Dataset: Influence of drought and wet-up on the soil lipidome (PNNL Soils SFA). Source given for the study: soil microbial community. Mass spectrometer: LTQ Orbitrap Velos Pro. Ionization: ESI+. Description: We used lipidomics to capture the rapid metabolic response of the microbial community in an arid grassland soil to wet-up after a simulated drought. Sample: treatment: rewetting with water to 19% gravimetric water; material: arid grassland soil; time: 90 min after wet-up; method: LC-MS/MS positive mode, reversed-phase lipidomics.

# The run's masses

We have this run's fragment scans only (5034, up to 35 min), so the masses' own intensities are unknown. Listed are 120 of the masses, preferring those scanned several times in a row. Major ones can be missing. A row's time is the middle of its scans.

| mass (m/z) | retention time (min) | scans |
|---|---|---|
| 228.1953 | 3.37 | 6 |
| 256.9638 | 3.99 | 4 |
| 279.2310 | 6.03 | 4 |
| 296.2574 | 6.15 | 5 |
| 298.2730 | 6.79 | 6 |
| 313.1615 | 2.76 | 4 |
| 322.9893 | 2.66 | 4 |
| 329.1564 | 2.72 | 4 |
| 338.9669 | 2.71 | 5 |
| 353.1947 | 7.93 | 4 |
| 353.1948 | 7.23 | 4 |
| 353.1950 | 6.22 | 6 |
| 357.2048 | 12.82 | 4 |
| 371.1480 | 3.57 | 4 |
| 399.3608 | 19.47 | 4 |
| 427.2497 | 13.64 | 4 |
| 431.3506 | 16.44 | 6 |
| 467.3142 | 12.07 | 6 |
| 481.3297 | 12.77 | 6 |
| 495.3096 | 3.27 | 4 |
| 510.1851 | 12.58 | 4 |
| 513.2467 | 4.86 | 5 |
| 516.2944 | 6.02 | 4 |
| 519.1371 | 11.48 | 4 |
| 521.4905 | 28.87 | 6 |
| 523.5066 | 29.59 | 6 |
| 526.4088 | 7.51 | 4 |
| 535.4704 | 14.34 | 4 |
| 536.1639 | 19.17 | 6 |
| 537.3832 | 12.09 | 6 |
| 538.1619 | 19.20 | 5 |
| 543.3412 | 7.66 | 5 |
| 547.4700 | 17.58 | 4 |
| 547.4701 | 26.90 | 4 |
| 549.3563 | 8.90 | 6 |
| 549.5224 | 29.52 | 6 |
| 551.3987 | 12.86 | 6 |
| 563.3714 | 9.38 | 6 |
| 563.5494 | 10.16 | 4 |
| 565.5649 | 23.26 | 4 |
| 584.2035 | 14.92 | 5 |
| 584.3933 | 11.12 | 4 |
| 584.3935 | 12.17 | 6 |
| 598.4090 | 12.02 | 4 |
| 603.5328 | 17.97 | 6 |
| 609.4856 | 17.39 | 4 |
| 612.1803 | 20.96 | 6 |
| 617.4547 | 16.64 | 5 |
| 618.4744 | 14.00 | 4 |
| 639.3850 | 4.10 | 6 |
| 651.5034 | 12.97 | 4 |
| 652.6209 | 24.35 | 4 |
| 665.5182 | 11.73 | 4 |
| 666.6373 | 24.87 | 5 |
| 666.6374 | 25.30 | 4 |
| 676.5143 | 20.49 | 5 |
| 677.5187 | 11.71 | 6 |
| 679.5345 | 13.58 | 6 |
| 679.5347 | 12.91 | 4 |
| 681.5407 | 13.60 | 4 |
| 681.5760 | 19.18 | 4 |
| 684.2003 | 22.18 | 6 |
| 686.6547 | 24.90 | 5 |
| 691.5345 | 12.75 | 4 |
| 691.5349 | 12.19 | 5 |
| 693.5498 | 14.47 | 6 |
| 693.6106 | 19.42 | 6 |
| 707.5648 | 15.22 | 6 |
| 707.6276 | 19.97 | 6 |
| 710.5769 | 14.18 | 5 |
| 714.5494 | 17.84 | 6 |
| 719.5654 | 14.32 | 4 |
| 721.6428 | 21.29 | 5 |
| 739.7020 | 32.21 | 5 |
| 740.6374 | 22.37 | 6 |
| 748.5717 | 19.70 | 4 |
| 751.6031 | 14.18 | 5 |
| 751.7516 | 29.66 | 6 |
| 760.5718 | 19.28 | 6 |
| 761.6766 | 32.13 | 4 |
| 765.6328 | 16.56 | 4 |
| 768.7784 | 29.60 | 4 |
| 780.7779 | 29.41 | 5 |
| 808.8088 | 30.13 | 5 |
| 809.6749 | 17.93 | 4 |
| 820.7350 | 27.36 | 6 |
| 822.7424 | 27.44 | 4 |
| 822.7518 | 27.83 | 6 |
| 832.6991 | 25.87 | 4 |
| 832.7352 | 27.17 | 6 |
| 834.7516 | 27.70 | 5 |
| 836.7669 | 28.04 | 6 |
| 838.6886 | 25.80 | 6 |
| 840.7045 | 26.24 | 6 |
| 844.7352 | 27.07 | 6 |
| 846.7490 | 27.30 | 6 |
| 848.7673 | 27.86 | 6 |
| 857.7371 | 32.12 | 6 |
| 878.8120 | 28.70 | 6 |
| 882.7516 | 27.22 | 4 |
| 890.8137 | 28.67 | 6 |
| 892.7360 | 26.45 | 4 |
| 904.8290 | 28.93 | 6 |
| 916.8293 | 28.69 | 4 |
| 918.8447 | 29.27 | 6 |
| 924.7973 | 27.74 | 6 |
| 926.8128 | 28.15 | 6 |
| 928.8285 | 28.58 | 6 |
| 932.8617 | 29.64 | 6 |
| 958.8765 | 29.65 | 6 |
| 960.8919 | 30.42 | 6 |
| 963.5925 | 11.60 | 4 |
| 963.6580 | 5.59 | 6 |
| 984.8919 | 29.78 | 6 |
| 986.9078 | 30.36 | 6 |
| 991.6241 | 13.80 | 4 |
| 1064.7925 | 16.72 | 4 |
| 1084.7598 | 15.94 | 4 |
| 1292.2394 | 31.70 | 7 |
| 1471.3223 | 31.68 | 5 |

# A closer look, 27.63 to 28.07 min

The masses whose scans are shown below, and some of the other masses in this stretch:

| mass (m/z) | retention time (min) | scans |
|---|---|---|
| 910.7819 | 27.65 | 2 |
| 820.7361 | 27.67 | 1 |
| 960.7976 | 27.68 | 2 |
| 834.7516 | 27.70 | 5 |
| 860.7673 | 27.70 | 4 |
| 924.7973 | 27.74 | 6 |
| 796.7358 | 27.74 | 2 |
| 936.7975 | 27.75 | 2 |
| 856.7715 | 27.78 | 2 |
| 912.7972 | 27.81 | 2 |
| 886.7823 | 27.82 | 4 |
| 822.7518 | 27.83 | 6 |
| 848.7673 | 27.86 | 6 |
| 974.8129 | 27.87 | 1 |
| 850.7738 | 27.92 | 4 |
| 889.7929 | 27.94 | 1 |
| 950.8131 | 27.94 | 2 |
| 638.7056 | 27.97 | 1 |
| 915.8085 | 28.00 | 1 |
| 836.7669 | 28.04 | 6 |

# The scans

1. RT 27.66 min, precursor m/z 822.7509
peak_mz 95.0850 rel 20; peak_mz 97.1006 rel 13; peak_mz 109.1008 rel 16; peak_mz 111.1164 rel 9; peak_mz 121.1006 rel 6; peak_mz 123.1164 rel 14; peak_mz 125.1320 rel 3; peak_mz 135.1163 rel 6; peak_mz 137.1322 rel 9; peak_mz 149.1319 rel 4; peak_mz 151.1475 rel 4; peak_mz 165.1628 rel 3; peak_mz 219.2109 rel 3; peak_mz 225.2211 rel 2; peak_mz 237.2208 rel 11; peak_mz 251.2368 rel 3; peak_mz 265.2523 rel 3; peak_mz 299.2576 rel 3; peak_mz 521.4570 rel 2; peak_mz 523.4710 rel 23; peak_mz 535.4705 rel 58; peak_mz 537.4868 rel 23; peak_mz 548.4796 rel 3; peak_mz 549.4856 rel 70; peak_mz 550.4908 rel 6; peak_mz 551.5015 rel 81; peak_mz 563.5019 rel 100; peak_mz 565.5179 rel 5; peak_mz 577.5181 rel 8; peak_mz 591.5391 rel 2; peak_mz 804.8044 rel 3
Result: [M+NH4]+ of TG 48:1, C51H96O6 (rule-based lipid annotation). Sum composition; the individual chains are not resolved.
Peak assignments: 577.5181 C37H69O4+; 565.5179 C36H69O4+; 563.5019 C36H67O4+; 551.5015 C35H67O4+; 549.4856 C35H65O4+; 537.4868 C34H65O4+; 535.4705 C34H63O4+; 523.4710 C33H63O4+; 237.2208 C16H29O+; 137.1322 C10H17+; 135.1163 C10H15+; 123.1164 C9H15+; 121.1006 C9H13+; 111.1164 C8H15+; 109.1008 C8H13+; 97.1006 C7H13+; 95.0850 C7H11+

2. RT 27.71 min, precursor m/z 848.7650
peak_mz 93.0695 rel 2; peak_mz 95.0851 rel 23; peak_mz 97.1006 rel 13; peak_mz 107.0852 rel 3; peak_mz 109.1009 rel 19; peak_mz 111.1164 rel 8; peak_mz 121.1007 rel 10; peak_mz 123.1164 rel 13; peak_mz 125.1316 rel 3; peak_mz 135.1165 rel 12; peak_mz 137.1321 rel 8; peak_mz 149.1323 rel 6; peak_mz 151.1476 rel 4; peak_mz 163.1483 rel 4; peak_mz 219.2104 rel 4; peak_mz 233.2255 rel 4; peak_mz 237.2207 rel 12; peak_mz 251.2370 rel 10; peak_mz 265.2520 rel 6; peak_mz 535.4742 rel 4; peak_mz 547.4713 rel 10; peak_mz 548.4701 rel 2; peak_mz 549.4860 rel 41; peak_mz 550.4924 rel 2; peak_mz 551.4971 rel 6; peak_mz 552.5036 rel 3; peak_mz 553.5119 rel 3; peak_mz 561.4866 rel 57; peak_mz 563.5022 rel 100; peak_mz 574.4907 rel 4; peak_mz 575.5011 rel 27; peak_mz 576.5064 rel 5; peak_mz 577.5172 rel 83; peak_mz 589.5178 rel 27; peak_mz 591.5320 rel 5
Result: Lipid: TG 50:2 (C53H98O6, [M+NH4]+).
Peak assignments: 591.5320 C38H71O4+; 589.5178 C38H69O4+; 577.5172 C37H69O4+; 575.5011 C37H67O4+; 563.5022 C36H67O4+; 561.4866 C36H65O4+; 549.4860 C35H65O4+; 547.4713 C35H63O4+; 265.2520 C18H33O+; 251.2370 C17H31O+; 237.2207 C16H29O+; 219.2104 C16H27+; 163.1483 C12H19+; 149.1323 C11H17+; 137.1321 C10H17+; 135.1165 C10H15+; 123.1164 C9H15+; 121.1007 C9H13+; 111.1164 C8H15+; 109.1009 C8H13+; 97.1006 C7H13+; 95.0851 C7H11+

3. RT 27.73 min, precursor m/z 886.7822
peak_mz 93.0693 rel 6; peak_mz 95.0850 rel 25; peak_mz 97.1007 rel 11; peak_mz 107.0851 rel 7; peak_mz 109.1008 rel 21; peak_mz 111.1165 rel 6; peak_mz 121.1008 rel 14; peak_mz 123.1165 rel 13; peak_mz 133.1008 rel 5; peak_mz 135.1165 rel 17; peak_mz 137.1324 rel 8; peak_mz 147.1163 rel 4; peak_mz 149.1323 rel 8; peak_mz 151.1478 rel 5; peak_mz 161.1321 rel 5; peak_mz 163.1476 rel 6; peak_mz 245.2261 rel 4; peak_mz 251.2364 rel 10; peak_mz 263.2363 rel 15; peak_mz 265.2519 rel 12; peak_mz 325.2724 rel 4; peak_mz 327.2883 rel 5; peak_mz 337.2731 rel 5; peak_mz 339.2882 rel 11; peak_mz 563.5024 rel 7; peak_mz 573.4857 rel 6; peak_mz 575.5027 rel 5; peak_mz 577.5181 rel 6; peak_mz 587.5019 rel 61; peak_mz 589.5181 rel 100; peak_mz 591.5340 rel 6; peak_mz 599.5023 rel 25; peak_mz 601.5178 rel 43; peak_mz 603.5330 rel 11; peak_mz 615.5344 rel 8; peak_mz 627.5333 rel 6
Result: Level 3: TG 53:4 | C56H100O6 | [M+NH4]+. Only the total of carbons and double bonds is known.
Peak assignments: 627.5333 C41H71O4+; 615.5344 C40H71O4+; 603.5330 C39H71O4+; 601.5178 C39H69O4+; 599.5023 C39H67O4+; 591.5340 C38H71O4+; 589.5181 C38H69O4+; 587.5019 C38H67O4+; 577.5181 C37H69O4+; 575.5027 C37H67O4+; 573.4857 C37H65O4+; 563.5024 C36H67O4+; 339.2882 C21H39O3+; 337.2731 C21H37O3+; 327.2883 C20H39O3+; 325.2724 C20H37O3+; 265.2519 C18H33O+; 263.2363 C18H31O+; 251.2364 C17H31O+; 163.1476 C12H19+; 161.1321 C12H17+; 151.1478 C11H19+; 149.1323 C11H17+; 137.1324 C10H17+; 135.1165 C10H15+; 133.1008 C10H13+; 123.1165 C9H15+; 121.1008 C9H13+; 111.1165 C8H15+; 109.1008 C8H13+; 107.0851 C8H11+; 97.1007 C7H13+; 95.0850 C7H11+; 93.0693 C7H9+

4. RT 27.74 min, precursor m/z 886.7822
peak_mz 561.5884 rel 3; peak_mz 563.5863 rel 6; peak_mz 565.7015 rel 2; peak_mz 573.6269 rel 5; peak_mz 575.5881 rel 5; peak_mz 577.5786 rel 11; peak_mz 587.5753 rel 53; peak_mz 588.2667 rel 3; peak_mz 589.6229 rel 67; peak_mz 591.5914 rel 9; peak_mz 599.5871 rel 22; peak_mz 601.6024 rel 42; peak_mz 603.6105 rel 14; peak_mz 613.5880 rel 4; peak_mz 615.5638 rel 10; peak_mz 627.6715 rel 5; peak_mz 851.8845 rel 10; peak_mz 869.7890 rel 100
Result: Best ion formula, uncertain: C56H104NO6+.

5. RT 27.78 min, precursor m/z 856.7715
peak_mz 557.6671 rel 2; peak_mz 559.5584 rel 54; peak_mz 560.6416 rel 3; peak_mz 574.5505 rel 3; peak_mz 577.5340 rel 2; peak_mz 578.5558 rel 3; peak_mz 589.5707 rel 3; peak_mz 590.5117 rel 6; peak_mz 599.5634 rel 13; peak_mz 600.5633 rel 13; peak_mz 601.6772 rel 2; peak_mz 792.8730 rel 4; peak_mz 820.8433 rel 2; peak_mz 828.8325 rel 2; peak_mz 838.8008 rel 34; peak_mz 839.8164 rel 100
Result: Best ion formula, uncertain: C55H102NO5+. A better scan would help confirm this.

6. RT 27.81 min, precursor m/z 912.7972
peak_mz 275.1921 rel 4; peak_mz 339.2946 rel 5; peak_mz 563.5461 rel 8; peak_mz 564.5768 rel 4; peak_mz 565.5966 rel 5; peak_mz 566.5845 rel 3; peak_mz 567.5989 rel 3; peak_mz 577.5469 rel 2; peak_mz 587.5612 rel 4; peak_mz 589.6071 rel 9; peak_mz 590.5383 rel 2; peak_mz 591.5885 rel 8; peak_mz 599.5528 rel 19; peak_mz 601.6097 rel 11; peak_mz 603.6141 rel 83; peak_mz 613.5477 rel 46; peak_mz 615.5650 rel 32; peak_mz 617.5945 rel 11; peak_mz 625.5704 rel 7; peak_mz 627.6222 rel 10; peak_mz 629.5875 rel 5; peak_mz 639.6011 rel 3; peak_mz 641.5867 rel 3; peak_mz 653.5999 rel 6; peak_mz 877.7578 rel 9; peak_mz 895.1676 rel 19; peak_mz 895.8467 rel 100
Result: Best ion formula, uncertain: C58H106NO6+.

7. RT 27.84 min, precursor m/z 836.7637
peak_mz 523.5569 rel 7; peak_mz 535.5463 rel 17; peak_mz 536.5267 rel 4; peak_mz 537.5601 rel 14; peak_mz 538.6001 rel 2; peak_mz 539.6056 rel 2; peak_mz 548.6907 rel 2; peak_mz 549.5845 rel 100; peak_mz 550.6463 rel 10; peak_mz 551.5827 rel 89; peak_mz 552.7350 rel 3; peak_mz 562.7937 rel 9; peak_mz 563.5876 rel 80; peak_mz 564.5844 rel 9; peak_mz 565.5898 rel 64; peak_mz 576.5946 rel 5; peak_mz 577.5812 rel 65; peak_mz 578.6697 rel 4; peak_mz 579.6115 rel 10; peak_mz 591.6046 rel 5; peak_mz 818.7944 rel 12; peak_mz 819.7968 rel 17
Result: The ion is C52H102NO6+. A better scan would help confirm this.

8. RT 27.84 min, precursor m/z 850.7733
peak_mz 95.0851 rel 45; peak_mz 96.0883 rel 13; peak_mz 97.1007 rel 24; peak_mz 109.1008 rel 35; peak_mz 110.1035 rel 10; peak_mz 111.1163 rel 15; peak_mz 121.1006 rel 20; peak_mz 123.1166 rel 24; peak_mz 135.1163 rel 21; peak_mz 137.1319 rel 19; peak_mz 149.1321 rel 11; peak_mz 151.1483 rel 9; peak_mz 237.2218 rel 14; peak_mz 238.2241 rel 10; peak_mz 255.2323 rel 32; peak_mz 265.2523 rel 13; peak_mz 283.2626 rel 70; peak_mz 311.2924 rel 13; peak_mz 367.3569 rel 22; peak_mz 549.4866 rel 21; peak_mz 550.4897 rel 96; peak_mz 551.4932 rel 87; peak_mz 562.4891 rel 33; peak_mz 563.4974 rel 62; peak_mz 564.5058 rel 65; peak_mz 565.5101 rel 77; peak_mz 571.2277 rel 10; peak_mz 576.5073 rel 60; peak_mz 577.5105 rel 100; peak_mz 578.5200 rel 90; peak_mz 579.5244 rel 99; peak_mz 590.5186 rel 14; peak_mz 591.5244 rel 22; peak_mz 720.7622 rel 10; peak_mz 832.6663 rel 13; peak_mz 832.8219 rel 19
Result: The ion is C53H102NO6+. The selected precursor is its M+2 isotope peak.

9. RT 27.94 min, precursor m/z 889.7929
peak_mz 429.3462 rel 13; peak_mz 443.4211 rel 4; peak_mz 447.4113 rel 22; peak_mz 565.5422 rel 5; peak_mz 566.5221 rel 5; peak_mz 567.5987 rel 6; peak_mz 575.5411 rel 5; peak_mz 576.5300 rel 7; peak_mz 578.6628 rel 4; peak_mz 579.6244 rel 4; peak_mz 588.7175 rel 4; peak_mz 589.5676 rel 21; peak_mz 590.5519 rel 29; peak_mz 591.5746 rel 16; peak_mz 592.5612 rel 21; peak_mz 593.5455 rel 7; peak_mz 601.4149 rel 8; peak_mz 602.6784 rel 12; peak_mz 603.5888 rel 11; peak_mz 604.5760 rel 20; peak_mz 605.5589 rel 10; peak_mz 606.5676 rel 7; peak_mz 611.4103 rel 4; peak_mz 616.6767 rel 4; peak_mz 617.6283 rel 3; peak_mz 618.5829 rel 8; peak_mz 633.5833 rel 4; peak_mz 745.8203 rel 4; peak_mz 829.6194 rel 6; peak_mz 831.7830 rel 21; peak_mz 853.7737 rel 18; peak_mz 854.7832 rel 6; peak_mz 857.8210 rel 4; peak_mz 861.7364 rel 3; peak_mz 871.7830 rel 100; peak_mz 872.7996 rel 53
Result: Best ion formula, uncertain: C55H105N2O6+. Another ion of the same compound would help confirm this.

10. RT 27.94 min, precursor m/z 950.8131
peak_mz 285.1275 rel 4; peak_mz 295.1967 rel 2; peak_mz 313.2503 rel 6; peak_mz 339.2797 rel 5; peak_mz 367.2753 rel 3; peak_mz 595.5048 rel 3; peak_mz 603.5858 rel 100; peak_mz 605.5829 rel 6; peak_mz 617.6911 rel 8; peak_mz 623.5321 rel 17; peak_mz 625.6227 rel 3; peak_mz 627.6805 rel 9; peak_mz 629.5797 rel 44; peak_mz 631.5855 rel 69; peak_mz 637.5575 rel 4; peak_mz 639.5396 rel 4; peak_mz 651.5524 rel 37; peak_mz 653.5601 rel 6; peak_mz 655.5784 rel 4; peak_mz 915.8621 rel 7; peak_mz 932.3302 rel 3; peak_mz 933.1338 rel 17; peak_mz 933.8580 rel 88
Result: Best ion formula, uncertain: C61H108NO6+.
Peak assignments: 651.5524 C40H75O6+; 631.5855 C38H79O6+; 627.6805 C45H87+; 617.6911 C44H89+; 605.5829 C40H77O3+; 603.5858 C44H75+; 313.2503 C22H33O+

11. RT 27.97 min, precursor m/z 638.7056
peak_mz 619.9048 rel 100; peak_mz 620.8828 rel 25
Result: Reads as inorganic or metal-containing ion. A better scan would help confirm this. Confidence 0.78.

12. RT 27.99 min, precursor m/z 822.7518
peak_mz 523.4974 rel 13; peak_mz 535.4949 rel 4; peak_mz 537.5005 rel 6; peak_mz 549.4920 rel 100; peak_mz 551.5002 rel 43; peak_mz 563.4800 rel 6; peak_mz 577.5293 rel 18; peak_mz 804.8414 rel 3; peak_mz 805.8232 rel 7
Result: The ion is C51H100NO6+. A better scan would help confirm this.

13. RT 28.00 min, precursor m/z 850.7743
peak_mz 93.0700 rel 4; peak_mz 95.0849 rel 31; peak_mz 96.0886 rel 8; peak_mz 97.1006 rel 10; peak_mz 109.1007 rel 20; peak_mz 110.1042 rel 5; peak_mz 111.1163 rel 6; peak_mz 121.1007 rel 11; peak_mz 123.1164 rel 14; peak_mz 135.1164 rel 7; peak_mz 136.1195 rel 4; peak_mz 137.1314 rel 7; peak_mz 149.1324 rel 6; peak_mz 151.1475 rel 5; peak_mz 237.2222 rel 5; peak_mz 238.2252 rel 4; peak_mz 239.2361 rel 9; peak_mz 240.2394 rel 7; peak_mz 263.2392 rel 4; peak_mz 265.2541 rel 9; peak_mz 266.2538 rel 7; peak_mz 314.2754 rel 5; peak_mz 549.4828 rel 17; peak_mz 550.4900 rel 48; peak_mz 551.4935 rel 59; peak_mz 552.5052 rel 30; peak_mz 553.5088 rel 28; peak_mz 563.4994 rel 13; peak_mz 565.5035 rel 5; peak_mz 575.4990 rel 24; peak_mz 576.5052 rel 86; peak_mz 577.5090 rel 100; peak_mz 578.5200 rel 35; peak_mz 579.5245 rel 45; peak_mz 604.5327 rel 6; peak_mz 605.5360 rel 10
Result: The ion is C53H102NO6+. The selected precursor is its M+2 isotope peak.

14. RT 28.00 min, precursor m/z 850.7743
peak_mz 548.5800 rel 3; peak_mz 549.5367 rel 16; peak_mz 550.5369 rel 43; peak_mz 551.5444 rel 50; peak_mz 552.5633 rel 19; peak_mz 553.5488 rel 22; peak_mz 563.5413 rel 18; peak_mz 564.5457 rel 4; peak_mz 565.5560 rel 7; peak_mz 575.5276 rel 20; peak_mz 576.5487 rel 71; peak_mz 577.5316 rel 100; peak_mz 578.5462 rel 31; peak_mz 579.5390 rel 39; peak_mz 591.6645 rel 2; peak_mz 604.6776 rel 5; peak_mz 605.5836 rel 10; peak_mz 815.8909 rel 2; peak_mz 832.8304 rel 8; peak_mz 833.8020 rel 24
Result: Best ion formula, uncertain: C53H102NO6+. The selected precursor is its M+2 isotope peak.

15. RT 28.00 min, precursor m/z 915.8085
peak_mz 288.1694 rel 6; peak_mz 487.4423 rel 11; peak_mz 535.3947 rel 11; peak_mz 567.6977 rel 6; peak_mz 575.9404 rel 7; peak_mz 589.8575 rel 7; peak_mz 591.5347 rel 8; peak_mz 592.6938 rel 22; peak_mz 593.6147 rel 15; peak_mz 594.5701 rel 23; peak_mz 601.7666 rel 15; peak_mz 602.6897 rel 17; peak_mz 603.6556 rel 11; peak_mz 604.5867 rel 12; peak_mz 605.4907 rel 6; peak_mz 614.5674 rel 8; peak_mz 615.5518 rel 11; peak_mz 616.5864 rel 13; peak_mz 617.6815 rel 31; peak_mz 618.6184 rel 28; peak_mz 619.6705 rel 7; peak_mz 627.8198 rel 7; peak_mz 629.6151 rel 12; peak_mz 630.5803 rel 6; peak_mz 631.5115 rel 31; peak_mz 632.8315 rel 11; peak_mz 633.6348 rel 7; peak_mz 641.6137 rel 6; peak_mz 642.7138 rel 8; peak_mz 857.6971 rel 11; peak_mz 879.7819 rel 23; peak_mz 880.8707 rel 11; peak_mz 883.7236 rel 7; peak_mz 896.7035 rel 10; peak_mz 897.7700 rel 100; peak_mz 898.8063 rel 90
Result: Best ion formula, uncertain: C57H107N2O6+. Another ion of the same compound would help confirm this.

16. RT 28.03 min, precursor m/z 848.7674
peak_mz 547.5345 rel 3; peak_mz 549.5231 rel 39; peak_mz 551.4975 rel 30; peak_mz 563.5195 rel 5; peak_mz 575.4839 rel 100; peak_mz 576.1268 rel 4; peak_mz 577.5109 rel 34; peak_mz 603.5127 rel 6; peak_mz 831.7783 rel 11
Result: Best ion formula, uncertain: C53H102NO6+. Much of the strong signal is not assigned to this ion.

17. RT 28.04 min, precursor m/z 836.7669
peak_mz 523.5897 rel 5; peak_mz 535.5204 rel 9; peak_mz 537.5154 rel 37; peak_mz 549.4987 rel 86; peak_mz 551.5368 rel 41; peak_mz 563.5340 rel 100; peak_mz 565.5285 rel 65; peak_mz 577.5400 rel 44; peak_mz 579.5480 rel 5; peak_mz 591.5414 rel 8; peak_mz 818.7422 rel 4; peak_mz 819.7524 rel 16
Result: Best ion formula, uncertain: C52H102NO6+.

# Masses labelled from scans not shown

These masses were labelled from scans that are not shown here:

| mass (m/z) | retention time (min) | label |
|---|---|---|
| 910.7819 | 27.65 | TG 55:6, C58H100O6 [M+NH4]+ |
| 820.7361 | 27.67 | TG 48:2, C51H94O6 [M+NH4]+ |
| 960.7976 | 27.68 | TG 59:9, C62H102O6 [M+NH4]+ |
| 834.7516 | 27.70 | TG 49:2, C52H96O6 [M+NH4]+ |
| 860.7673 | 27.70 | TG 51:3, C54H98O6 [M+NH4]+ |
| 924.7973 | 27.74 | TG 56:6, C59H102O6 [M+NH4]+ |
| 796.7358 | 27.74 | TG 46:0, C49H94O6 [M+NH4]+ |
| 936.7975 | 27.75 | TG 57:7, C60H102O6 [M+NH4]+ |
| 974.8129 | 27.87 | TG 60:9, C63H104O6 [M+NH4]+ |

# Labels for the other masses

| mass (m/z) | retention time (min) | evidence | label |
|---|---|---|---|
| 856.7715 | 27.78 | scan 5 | tentatively C55H102NO5+ |
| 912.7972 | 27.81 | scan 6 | tentatively C58H106NO6+ |
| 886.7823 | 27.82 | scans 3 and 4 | TG 53:4, C56H100O6 [M+NH4]+ |
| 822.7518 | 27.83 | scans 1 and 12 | TG 48:1, C51H96O6 [M+NH4]+ |
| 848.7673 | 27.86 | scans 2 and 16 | TG 50:2, C53H98O6 [M+NH4]+ |
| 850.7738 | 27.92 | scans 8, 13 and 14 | perhaps an isotope peak of C53H102NO6+ |
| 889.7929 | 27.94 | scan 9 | tentatively C55H105N2O6+ |
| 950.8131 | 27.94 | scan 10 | tentatively C61H108NO6+ |
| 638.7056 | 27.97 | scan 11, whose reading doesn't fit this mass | unknown |
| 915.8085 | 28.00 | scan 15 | tentatively C57H107N2O6+ |
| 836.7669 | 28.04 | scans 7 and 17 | probably C52H102NO6+ |